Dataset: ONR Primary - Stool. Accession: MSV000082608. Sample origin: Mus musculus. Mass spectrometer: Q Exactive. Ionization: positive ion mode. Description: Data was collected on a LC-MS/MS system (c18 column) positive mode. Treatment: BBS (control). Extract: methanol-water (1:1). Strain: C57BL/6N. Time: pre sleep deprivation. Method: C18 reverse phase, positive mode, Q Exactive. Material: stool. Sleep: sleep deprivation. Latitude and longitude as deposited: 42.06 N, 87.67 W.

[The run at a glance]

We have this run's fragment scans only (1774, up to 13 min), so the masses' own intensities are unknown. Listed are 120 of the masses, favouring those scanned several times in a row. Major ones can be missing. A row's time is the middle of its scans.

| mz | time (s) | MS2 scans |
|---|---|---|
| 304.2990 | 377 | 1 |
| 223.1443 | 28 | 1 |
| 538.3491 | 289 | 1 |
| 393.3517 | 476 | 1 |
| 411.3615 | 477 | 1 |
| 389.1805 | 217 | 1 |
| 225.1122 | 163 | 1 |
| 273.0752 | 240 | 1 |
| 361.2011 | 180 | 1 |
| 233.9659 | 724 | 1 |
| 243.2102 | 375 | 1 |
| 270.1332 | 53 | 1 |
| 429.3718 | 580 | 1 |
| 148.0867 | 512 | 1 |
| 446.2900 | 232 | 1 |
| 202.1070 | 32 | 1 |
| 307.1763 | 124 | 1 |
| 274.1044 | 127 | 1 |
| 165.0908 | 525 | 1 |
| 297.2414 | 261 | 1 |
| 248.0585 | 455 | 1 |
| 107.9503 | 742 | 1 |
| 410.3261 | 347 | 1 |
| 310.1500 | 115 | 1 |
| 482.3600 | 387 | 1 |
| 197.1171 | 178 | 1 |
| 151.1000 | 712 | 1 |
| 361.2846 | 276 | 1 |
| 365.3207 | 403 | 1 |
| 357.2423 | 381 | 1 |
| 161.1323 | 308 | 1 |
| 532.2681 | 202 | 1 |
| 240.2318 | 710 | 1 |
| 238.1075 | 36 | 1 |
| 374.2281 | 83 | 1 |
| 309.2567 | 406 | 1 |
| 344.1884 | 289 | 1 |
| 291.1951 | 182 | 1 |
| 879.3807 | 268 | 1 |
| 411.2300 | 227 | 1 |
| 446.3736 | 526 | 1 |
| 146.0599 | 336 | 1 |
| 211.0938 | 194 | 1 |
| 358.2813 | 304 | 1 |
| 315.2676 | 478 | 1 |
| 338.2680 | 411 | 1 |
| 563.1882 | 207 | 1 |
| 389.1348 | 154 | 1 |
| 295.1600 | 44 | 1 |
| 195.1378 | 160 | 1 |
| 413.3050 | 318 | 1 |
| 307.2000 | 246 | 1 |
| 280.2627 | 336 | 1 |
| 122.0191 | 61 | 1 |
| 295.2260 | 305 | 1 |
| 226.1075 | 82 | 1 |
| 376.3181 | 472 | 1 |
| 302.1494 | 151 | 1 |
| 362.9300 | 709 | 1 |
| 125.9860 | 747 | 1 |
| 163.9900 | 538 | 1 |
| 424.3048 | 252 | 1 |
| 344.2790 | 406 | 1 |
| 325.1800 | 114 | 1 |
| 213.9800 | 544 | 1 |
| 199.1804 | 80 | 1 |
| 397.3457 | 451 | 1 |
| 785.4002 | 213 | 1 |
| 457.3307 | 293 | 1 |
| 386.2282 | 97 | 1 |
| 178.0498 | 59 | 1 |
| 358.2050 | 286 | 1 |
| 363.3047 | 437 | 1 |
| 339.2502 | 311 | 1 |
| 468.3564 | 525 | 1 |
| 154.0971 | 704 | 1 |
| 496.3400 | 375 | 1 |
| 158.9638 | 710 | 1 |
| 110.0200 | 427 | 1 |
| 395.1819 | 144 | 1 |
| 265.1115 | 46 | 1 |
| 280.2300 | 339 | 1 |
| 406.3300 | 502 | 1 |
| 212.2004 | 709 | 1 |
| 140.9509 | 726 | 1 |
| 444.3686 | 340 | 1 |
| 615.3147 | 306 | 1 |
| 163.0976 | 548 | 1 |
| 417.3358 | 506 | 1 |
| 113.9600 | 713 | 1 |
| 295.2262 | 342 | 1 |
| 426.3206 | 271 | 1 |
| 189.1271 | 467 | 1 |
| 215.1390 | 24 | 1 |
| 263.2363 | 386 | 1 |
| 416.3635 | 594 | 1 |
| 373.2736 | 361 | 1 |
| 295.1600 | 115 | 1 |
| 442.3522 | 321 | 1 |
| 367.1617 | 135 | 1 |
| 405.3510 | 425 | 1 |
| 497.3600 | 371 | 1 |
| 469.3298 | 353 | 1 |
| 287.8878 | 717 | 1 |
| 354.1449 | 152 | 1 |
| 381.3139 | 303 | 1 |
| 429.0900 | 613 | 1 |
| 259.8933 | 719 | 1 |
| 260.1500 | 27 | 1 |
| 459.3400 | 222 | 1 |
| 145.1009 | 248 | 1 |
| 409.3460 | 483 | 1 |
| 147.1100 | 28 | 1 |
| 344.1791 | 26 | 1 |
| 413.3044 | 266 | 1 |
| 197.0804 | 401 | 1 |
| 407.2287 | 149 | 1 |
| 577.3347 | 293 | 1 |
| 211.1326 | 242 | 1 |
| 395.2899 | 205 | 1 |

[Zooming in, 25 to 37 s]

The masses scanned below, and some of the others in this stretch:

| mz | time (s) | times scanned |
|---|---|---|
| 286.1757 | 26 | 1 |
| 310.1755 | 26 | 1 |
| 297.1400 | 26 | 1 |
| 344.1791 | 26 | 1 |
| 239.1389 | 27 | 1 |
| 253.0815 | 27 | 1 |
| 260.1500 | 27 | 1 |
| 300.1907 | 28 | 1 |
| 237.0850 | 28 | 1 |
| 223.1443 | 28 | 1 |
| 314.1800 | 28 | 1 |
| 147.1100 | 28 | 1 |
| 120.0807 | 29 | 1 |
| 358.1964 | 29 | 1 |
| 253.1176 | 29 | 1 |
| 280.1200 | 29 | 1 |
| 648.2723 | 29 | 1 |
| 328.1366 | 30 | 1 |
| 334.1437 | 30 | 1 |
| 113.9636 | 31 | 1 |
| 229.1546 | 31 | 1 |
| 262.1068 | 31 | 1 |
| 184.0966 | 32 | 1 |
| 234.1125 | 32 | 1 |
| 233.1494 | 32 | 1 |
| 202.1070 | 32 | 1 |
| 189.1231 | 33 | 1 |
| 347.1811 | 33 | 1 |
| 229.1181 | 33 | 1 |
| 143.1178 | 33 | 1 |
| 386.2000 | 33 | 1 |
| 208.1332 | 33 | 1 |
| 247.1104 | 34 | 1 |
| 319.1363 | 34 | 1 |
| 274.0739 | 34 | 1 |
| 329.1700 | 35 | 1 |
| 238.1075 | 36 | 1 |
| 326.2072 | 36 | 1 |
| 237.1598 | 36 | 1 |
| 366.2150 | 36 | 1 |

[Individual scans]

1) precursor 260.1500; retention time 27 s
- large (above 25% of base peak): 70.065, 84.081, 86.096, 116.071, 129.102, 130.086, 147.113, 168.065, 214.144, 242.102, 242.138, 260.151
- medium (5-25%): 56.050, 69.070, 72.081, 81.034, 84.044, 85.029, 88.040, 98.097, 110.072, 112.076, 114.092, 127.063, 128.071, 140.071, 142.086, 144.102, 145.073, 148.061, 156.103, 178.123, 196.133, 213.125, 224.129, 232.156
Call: Ion formula probably C12H22NO5+.
Peaks: 56.050 = C3H6N+; 69.070 = C5H9+; 70.065 = C4H8N+; 72.081 = C4H10N+; 81.034 = C5H5O+; 84.044 = C4H6NO+; 84.081 = C5H10N+; 85.029 = C4H5O2+; 86.096 = C5H12N+; 88.040 = C3H6NO2+; 98.097 = C6H12N+; 112.076 = C6H10NO+; 114.092 = C6H12NO+; 116.071 = C5H10NO2+; 128.071 = C6H10NO2+; 130.086 = C6H12NO2+; 140.071 = C7H10NO2+; 142.086 = C7H12NO2+; 144.102 = C7H14NO2+; 148.061 = C5H10NO4+; 178.123 = C11H16NO+; 196.133 = C11H18NO2+ (CH2O2 + H2O lost); 214.144 = C11H20NO3+ (CH2O2 lost); 242.138 = C12H20NO4+ (H2O lost); 260.151 = C12H22NO5+ precursor

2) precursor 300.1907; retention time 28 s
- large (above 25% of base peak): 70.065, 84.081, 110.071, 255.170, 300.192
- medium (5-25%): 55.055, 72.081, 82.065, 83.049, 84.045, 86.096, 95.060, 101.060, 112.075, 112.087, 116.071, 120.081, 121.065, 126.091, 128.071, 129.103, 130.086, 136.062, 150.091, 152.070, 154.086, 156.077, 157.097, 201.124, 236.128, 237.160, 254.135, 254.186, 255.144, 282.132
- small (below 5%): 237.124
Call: Ion formula probably C14H26N3O4+. This scan alone may not settle the call.
Peaks: 55.055 = C4H7+; 70.065 = C4H8N+; 72.081 = C4H10N+; 82.065 = C5H8N+; 83.049 = C5H7O+; 84.045 = C4H6NO+; 84.081 = C5H10N+; 86.096 = C5H12N+; 95.060 = C5H7N2+; 101.060 = C5H9O2+; 110.071 = C5H8N3+; 112.087 = C5H10N3+; 116.071 = C5H10NO2+; 120.081 = C8H10N+; 121.065 = C8H9O+; 126.091 = C7H12NO+; 128.071 = C6H10NO2+; 129.103 = C6H13N2O+; 130.086 = C6H12NO2+; 150.091 = C9H12NO+; 152.070 = C8H10NO2+; 154.086 = C8H12NO2+; 156.077 = C6H10N3O2+; 157.097 = C7H13N2O2+; 201.124 = C9H17N2O3+ (C5H9NO lost); 236.128 = C13H18NO3+; 237.124 = C12H17N2O3+; 237.160 = C13H21N2O2+ (CH5NO2 lost); 254.186 = C13H24N3O2+ (CH2O2 lost); 255.170 = C13H23N2O3+ (CH3NO lost); 300.192 = C14H26N3O4+ precursor

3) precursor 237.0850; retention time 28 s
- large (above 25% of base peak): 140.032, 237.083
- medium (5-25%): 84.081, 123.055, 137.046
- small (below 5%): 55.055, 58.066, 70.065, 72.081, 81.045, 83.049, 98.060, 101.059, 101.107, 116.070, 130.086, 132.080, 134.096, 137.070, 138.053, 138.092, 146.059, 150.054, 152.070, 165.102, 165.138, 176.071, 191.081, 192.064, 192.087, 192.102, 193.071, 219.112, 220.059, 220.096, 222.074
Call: Ion formula probably C9H14N2NaO4+.
Peaks: 55.055 = C4H7+; 58.066 = C3H8N+; 70.065 = C4H8N+; 72.081 = C4H10N+; 81.045 = C4H5N2+; 83.049 = C5H7O+; 84.081 = C5H10N+; 98.060 = C5H8NO+; 101.059 = C5H9O2+; 101.107 = C5H13N2+; 116.070 = C5H10NO2+; 123.055 = C6H7N2O+; 138.053 = C5H9NNaO2+ (C4H5NO2 lost); 138.092 = C8H12NO+ (CH2NNaO3 lost); 140.032 = C4H7NNaO3+ (C5H7NO lost); 146.059 = C9H8NO+; 150.054 = C8H8NO2+; 152.070 = C8H10NO2+ (CH4NNaO2 lost); 237.083 = C9H14N2NaO4+ precursor

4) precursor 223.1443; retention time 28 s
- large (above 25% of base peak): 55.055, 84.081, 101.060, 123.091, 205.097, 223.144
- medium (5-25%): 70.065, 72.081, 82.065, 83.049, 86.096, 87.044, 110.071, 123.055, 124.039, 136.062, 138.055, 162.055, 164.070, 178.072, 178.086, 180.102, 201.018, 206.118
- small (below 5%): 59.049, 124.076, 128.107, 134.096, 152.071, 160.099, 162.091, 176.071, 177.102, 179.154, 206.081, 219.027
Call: Ion formula probably C12H19N2O2+.
Peaks: 55.055 = C4H7+; 59.049 = C3H7O+; 70.065 = C4H8N+; 72.081 = C4H10N+; 82.065 = C5H8N+; 83.049 = C5H7O+; 84.081 = C5H10N+; 86.096 = C5H12N+; 87.044 = C4H7O2+; 101.060 = C5H9O2+; 123.055 = C6H7N2O+; 123.091 = C7H11N2+; 124.039 = C6H6NO2+ (C6H13N lost); 124.076 = C7H10NO+ (C5H9NO lost); 134.096 = C9H12N+ (C3H7NO2 lost); 138.055 = C7H8NO2+ (C5H11N lost); 152.071 = C8H10NO2+ (C4H9N lost); 162.091 = C10H12NO+ (C2H7NO lost); 164.070 = C9H10NO2+ (C3H9N lost); 178.086 = C10H12NO2+ (C2H7N lost); 179.154 = C11H19N2+ (CO2 lost); 180.102 = C10H14NO2+ (C2H5N lost); 206.118 = C12H16NO2+ (NH3 lost); 223.144 = C12H19N2O2+ precursor

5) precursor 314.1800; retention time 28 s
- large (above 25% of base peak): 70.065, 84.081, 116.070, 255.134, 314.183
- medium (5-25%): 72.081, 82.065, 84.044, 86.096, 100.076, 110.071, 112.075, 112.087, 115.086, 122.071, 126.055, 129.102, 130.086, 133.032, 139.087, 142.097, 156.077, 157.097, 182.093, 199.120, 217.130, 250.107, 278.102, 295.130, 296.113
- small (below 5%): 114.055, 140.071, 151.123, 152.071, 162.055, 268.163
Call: Fragments with one fitting formula: 157.097 C7H13N2O2+, 152.071 C8H10NO2+, 142.097 C6H12N3O+, 140.071 C7H10NO2+, 130.086 C6H12NO2+, 129.102 C6H13N2O+, 126.055 C6H8NO2+, 116.070 C5H10NO2+, 115.086 C5H11N2O+, 114.055 C5H8NO2+, 112.087 C5H10N3+, 112.075 C6H10NO+, 110.071 C5H8N3+, 100.076 C5H10NO+, 86.096 C5H12N+, 84.081 C5H10N+, 84.044 C4H6NO+, 82.065 C5H8N+, 72.081 C4H10N+, 70.065 C4H8N+. Commonly read as 110.071 (histidine immonium), 84.081 (lysine or pipecolate immonium), 84.044 (glutamate or glutamine fragment), though other structures fit. Formula candidates: C12H28NO8+ 0.10.

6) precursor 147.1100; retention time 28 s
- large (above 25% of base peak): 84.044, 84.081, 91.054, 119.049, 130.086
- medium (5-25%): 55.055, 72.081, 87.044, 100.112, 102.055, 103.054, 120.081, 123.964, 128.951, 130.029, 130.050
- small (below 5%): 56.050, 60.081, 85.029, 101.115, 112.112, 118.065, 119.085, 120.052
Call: Unassigned.

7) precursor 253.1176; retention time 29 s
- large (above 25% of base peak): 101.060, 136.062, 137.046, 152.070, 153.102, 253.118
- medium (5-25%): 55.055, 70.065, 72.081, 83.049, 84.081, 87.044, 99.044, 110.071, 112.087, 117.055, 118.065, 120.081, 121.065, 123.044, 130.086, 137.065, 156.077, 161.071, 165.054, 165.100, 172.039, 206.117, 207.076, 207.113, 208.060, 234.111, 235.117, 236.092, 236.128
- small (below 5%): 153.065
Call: Ion C12H17N2O4+, likely [M+H]+ of C12H16N2O4; structure open. This scan alone may not settle the call.
Peaks: 55.055 = C4H7+; 70.065 = C4H8N+; 72.081 = C4H10N+; 83.049 = C5H7O+; 84.081 = C5H10N+; 87.044 = C4H7O2+; 99.044 = C5H7O2+; 101.060 = C5H9O2+; 117.055 = C5H9O3+; 118.065 = C8H8N+; 120.081 = C8H10N+; 121.065 = C8H9O+; 123.044 = C7H7O2+; 130.086 = C6H12NO2+; 152.070 = C8H10NO2+; 153.065 = C7H9N2O2+; 153.102 = C8H13N2O+; 161.071 = C9H9N2O+ (C3H8O3 lost); 165.054 = C9H9O3+ (C3H8N2O lost); 172.039 = C10H6NO2+; 207.076 = C10H11N2O3+ (C2H6O lost); 207.113 = C11H15N2O2+ (CH2O2 lost); 208.060 = C10H10NO4+ (C2H7N lost); 236.092 = C12H14NO4+ (NH3 lost); 253.118 = C12H17N2O4+ precursor
Ranked candidates for C12H16N2O4 [M+H]+: CC(N)C(=O)NC(Cc1ccc(O)cc1)C(=O)O (0.07); H-Beta-Ala-Tyr-OH, NCCC(=O)NC(Cc1ccc(O)cc1)C(=O)O (0.03); not listed (0.90)

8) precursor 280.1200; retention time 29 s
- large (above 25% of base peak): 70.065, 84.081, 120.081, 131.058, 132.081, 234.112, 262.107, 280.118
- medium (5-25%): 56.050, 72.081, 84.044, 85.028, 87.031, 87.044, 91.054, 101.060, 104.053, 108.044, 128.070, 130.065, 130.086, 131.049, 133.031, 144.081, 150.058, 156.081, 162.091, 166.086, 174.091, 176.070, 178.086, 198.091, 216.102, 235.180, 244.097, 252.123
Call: Likely metal adduct ion.

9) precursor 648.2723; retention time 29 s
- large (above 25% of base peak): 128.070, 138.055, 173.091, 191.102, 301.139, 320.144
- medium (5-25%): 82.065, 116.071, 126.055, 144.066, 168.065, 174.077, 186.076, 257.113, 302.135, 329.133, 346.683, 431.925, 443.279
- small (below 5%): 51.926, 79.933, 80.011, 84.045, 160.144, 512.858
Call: Ion C26H42N5O14+, likely [M+H]+ of C26H41N5O14; structure open.
Peaks: 82.065 = C5H8N+; 84.045 = C4H6NO+; 116.071 = C5H10NO2+; 126.055 = C6H8NO2+; 128.070 = C6H10NO2+; 138.055 = C7H8NO2+; 144.066 = C6H10NO3+; 160.144 = C7H18N3O+; 168.065 = C8H10NO3+; 173.091 = C7H13N2O3+; 174.077 = C8H8N5+; 186.076 = C8H12NO4+; 191.102 = C7H15N2O4+; 257.113 = C11H17N2O5+; 301.139 = C13H21N2O6+; 302.135 = C12H20N3O6+
Ranked candidates: CC(=O)NC1C2OCC(O2)C(O)C1OC(C)C(=O)NC(C)C(=O)NC(CCC(=O)NC(CCCC(N)C(=O)O)C(=O)O)C(=O)O as [M+H]+ (0.21); CC(=O)NC1C(O)OC(CO)C(O)C1OC(C)C(=O)NC(C)C(=O)NC(CCC(=O)NC(CCCC(N)C(=O)O)C(=O)O)C(=O)O as [M+H-H2O]+ (0.13); not listed (0.66)

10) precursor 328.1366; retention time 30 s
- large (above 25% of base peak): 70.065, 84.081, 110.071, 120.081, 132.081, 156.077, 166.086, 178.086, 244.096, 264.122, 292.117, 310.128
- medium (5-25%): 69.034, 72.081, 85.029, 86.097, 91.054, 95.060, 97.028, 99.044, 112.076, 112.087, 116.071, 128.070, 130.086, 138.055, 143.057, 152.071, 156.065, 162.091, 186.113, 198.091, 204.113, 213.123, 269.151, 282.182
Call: Ion formula probably C13H23NNaO7+. This ion alone may not settle the call.

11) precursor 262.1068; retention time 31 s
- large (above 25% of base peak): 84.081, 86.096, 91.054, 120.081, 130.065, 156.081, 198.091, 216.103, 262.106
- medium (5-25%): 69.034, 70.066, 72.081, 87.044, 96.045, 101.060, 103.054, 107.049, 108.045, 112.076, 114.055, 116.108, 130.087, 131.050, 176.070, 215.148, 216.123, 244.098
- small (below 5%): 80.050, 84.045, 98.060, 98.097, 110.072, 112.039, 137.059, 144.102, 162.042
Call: Ion formula C14H16NO4+; adduct and structure open.
Peaks: 69.034 = C4H5O+; 70.066 = C4H8N+; 72.081 = C4H10N+; 80.050 = C5H6N+; 84.045 = C4H6NO+; 84.081 = C5H10N+; 87.044 = C4H7O2+; 91.054 = C7H7+; 96.045 = C5H6NO+; 98.060 = C5H8NO+; 98.097 = C6H12N+; 101.060 = C5H9O2+; 103.054 = C8H7+; 107.049 = C7H7O+; 108.045 = C6H6NO+; 112.039 = C5H6NO2+; 112.076 = C6H10NO+; 114.055 = C5H8NO2+; 120.081 = C8H10N+; 130.065 = C9H8N+; 130.087 = C6H12NO2+; 131.050 = C9H7O+; 137.059 = C8H9O2+; 156.081 = C11H10N+; 176.070 = C10H10NO2+ (C4H6O2 lost); 198.091 = C13H12NO+ (CH2O2 + H2O lost); 262.106 = C14H16NO4+ precursor

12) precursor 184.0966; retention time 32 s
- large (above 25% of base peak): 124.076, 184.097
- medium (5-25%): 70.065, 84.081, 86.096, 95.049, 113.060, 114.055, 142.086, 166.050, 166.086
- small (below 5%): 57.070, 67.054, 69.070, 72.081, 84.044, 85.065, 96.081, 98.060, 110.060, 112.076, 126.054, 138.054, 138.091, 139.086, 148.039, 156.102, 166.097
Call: Ion formula C9H14NO3+; adduct and structure open. Possibly formed in the source.
Peaks: 57.070 = C4H9+; 67.054 = C5H7+; 69.070 = C5H9+; 70.065 = C4H8N+; 84.044 = C4H6NO+; 84.081 = C5H10N+; 86.096 = C5H12N+ (C4H2O3 lost); 95.049 = C6H7O+ (C3H7NO2 lost); 96.081 = C6H10N+ (C3H4O3 lost); 112.076 = C6H10NO+ (C3H4O2 lost); 113.060 = C6H9O2+ (C3H5NO lost); 114.055 = C5H8NO2+ (C4H6O lost); 124.076 = C7H10NO+ (C2H4O2 lost); 138.054 = C7H8NO2+ (C2H6O lost); 138.091 = C8H12NO+ (CH2O2 lost); 142.086 = C7H12NO2+ (C2H2O lost); 156.102 = C8H14NO2+ (CO lost); 166.086 = C9H12NO2+ (H2O lost); 184.097 = C9H14NO3+ precursor

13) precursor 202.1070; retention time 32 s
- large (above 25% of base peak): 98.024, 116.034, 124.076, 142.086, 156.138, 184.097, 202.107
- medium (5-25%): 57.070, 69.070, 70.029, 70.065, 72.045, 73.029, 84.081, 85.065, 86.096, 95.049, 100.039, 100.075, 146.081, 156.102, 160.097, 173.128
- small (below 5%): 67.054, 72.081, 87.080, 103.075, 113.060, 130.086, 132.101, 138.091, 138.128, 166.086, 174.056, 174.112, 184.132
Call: Likely pantothenic acid, CC(C)(CO)C(O)C(=O)NCCC(=O)O (C9H17NO5, [M+H-H2O]+). Likely class: Organooxygen compounds.
Peaks: 57.070 = C4H9+; 67.054 = C5H7+; 69.070 = C5H9+; 70.029 = C3H4NO+; 70.065 = C4H8N+; 72.045 = C3H6NO+; 72.081 = C4H10N+; 73.029 = C3H5O2+; 84.081 = C5H10N+; 85.065 = C5H9O+; 86.096 = C5H12N+; 87.080 = C5H11O+; 95.049 = C6H7O+; 98.024 = C4H4NO2+; 100.039 = C4H6NO2+; 100.075 = C5H10NO+; 103.075 = C5H11O2+ from *C(O)C(C)(C)CO; 113.060 = C6H9O2+ (C3H7NO2 lost); 116.034 = C4H6NO3+ from *C(=O)NCCC(=O)O; 124.076 = C7H10NO+ (C2H6O3 lost); 130.086 = C6H12NO2+ (C3H4O2 lost); 132.101 = C6H14NO2+ (C3H2O2 lost); 138.091 = C8H12NO+ (CH2O2 + H2O lost); 142.086 = C7H12NO2+ (C2H4O2 lost); 146.081 = C6H12NO3+ from *NC(=O)C(O)C(C)(C)CO; 156.102 = C8H14NO2+ (CH2O2 lost); 160.097 = C7H14NO3+ (C2H2O lost); 166.086 = C9H12NO2+ (2 H2O lost); 174.112 = C8H16NO3+ (CO lost); 184.097 = C9H14NO3+ (H2O lost); 202.107 = C9H16NO4+ precursor
Ranked candidates for C9H17NO5 [M+H-H2O]+: pantothenic acid, CC(C)(CO)C(O)C(=O)NCCC(=O)O (0.84); not listed (0.16)

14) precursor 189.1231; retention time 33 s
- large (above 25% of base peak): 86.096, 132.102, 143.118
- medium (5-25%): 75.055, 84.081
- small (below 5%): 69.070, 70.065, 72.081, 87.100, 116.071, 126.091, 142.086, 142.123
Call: Putatively Gly-Ile (C8H16N2O3, [M+H]+): CCC(C)C(N=C(O)CN)C(=O)O The spectrum does not separate it from Gly-Leu (CC(C)CC(NC(=O)CN)C(=O)O).
Peaks: 69.070 = C5H9+; 75.055 = C2H7N2O+; 86.096 = C5H12N+; 132.102 = C6H14NO2+ (C2H3NO lost); 143.118 = C7H15N2O+ (CH2O2 lost)

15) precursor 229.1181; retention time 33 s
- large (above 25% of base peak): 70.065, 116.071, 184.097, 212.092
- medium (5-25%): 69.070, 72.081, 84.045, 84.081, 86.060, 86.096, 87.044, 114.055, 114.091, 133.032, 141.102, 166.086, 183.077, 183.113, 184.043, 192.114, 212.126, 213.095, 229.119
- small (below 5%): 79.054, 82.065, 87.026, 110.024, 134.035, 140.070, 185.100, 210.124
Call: Ion C10H17N2O4+, likely [M+H]+ of C10H16N2O4; structure open. Likely class: Carboxylic acids and derivatives.
Peaks: 69.070 = C5H9+; 70.065 = C4H8N+; 72.081 = C4H10N+; 84.045 = C4H6NO+; 84.081 = C5H10N+; 86.060 = C4H8NO+; 86.096 = C5H12N+; 87.044 = C4H7O2+; 110.024 = C5H4NO2+; 114.055 = C5H8NO2+; 114.091 = C6H12NO+; 116.071 = C5H10NO2+; 140.070 = C7H10NO2+ (C3H7NO2 lost); 141.102 = C7H13N2O+ (C3H4O3 lost); 166.086 = C9H12NO2+ (CH5NO2 lost); 183.077 = C8H11N2O3+ (C2H6O lost); 183.113 = C9H15N2O2+ (CH2O2 lost); 184.097 = C9H14NO3+ (CH3NO lost); 212.092 = C10H14NO4+ (NH3 lost); 229.119 = C10H17N2O4+ precursor
Ranked candidates for C10H16N2O4 [M+H]+: NC(=O)CCCC(=O)N1CCCC1C(=O)O (in silico) (0.22); CC(CC(N)=O)C(=O)N1CCCC1C(=O)O (0.04); not listed (0.74)

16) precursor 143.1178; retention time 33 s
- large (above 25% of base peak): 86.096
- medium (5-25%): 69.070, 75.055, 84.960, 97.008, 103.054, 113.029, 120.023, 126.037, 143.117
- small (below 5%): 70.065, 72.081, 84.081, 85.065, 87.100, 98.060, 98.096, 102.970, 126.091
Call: Ion formula C7H15N2O+; adduct and structure open. Likely class: Carboxylic acids and derivatives. Possibly formed in the source.
Peaks: 69.070 = C5H9+ (C2H6N2O lost); 75.055 = C2H7N2O+ (C5H8 lost); 86.096 = C5H12N+ (C2H3NO lost); 98.060 = C5H8NO+ (C2H7N lost); 143.117 = C7H15N2O+ precursor

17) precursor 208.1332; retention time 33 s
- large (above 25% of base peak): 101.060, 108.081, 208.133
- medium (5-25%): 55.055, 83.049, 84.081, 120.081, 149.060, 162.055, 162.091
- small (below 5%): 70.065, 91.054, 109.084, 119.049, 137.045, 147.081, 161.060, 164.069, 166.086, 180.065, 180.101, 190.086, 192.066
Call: Ion formula C12H18NO2+; adduct and structure open.
Peaks: 55.055 = C4H7+; 83.049 = C5H7O+; 84.081 = C5H10N+; 91.054 = C7H7+; 101.060 = C5H9O2+; 108.081 = C7H10N+; 120.081 = C8H10N+ (C4H8O2 lost); 149.060 = C9H9O2+ (C3H9N lost); 162.091 = C10H12NO+ (C2H6O lost); 208.133 = C12H18NO2+ precursor

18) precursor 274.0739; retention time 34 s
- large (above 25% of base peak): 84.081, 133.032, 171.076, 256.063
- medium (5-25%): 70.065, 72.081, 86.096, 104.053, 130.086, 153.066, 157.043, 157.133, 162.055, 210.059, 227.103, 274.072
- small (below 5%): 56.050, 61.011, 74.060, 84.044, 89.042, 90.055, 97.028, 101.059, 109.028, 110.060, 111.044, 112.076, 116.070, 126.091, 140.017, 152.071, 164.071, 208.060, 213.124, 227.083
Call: Ion C11H16NO5S+, likely [M+H]+ of C11H15NO5S; structure open. Likely class: Carboxylic acids and derivatives.
Peaks: 56.050 = C3H6N+; 70.065 = C4H8N+; 72.081 = C4H10N+; 84.081 = C5H10N+; 86.096 = C5H12N+; 89.042 = C4H9S+; 104.053 = C4H10NS+; 112.076 = C6H10NO+; 126.091 = C7H12NO+; 130.086 = C6H12NO2+; 133.032 = C5H9O2S+; 162.055 = C9H8NO2+; 256.063 = C11H14NO4S+ (H2O lost); 274.072 = C11H16NO5S+ precursor
Ranked candidates for C11H15NO5S [M+H]+: CSCCC(NC(=O)c1ccc(CO)o1)C(=O)O (in silico) (0.16); not listed (0.84)

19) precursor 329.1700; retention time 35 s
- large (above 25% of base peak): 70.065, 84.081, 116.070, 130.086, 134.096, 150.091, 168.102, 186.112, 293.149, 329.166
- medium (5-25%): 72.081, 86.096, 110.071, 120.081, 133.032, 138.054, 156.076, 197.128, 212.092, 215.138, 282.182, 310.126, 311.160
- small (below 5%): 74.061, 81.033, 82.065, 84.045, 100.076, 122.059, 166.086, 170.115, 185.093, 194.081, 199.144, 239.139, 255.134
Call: Ion formula C15H25N2O6+; adduct and structure open. Likely class: Carboxylic acids and derivatives.
Peaks: 70.065 = C4H8N+; 72.081 = C4H10N+; 84.045 = C4H6NO+; 84.081 = C5H10N+; 86.096 = C5H12N+; 116.070 = C5H10NO2+; 120.081 = C8H10N+; 122.059 = C7H8NO+; 130.086 = C6H12NO2+; 134.096 = C9H12N+; 138.054 = C7H8NO2+; 150.091 = C9H12NO+; 166.086 = C9H12NO2+; 168.102 = C9H14NO2+; 185.093 = C8H13N2O3+; 186.112 = C9H16NO3+; 194.081 = C10H12NO3+; 197.128 = C10H17N2O2+; 199.144 = C10H19N2O2+; 212.092 = C10H14NO4+; 215.138 = C10H19N2O3+; 239.139 = C12H19N2O3+ (C3H6O3 lost); 255.134 = C12H19N2O4+ (C3H6O2 lost); 293.149 = C15H21N2O4+ (2 H2O lost); 311.160 = C15H23N2O5+ (H2O lost)

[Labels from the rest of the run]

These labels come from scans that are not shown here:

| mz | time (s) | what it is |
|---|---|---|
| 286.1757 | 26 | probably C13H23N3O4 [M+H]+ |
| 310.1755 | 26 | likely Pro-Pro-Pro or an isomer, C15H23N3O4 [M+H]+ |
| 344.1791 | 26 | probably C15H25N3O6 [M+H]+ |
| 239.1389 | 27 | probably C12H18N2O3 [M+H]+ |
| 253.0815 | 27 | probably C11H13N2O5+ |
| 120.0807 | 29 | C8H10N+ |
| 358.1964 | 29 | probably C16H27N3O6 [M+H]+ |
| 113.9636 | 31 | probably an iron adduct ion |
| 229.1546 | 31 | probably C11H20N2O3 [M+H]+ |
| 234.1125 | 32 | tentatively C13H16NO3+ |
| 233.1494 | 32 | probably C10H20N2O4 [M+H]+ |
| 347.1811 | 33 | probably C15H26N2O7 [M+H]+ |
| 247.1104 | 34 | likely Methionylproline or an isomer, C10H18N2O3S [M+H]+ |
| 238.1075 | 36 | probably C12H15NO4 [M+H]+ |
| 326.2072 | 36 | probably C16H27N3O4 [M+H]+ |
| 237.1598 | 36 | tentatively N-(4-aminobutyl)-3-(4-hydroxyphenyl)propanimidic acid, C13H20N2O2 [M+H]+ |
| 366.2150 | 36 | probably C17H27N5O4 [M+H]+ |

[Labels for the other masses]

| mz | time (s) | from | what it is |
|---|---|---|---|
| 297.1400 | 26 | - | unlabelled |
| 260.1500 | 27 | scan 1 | tentatively C12H22NO5+ |
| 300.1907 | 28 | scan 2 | tentatively C14H26N3O4+ |
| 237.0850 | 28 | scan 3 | tentatively C9H14N2NaO4+ |
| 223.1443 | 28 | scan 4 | tentatively C12H19N2O2+ |
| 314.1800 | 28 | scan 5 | unlabelled |
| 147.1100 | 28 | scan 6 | unlabelled |
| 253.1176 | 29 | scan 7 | probably C12H16N2O4 [M+H]+ |
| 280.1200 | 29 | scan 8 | probably a metal adduct ion |
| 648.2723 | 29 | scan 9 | probably C26H41N5O14 [M+H]+ |
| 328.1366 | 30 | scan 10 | tentatively C13H23NNaO7+ |
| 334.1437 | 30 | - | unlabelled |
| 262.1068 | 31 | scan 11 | C14H16NO4+ |
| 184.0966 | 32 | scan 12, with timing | probably [M+H-2H2O]+ of the molecule that gives 202.1070 (likely pantothenic acid) |
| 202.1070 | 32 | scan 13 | likely pantothenic acid, C9H17NO5 [M+H-H2O]+ |
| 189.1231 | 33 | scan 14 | putatively Gly-Ile or an isomer, C8H16N2O3 [M+H]+ |
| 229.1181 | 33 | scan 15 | probably C10H16N2O4 [M+H]+ |
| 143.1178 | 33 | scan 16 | C7H15N2O+ |
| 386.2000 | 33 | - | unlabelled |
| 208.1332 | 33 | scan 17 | C12H18NO2+ |
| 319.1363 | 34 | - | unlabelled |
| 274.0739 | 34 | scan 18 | probably C11H15NO5S [M+H]+ |
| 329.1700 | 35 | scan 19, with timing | probably [M+H-H2O]+ of the molecule that gives 347.1811 (C15H26N2O7) |

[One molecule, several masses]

- At 32 s, 2 masses probably come from one molecule, likely pantothenic acid (C9H17NO5): 202.1070 [M+H-H2O]+ and 184.0966 [M+H-2H2O]+.
- At 33 s, 2 masses probably come from one molecule, C15H26N2O7: 347.1811 [M+H]+ and 329.1700 [M+H-H2O]+.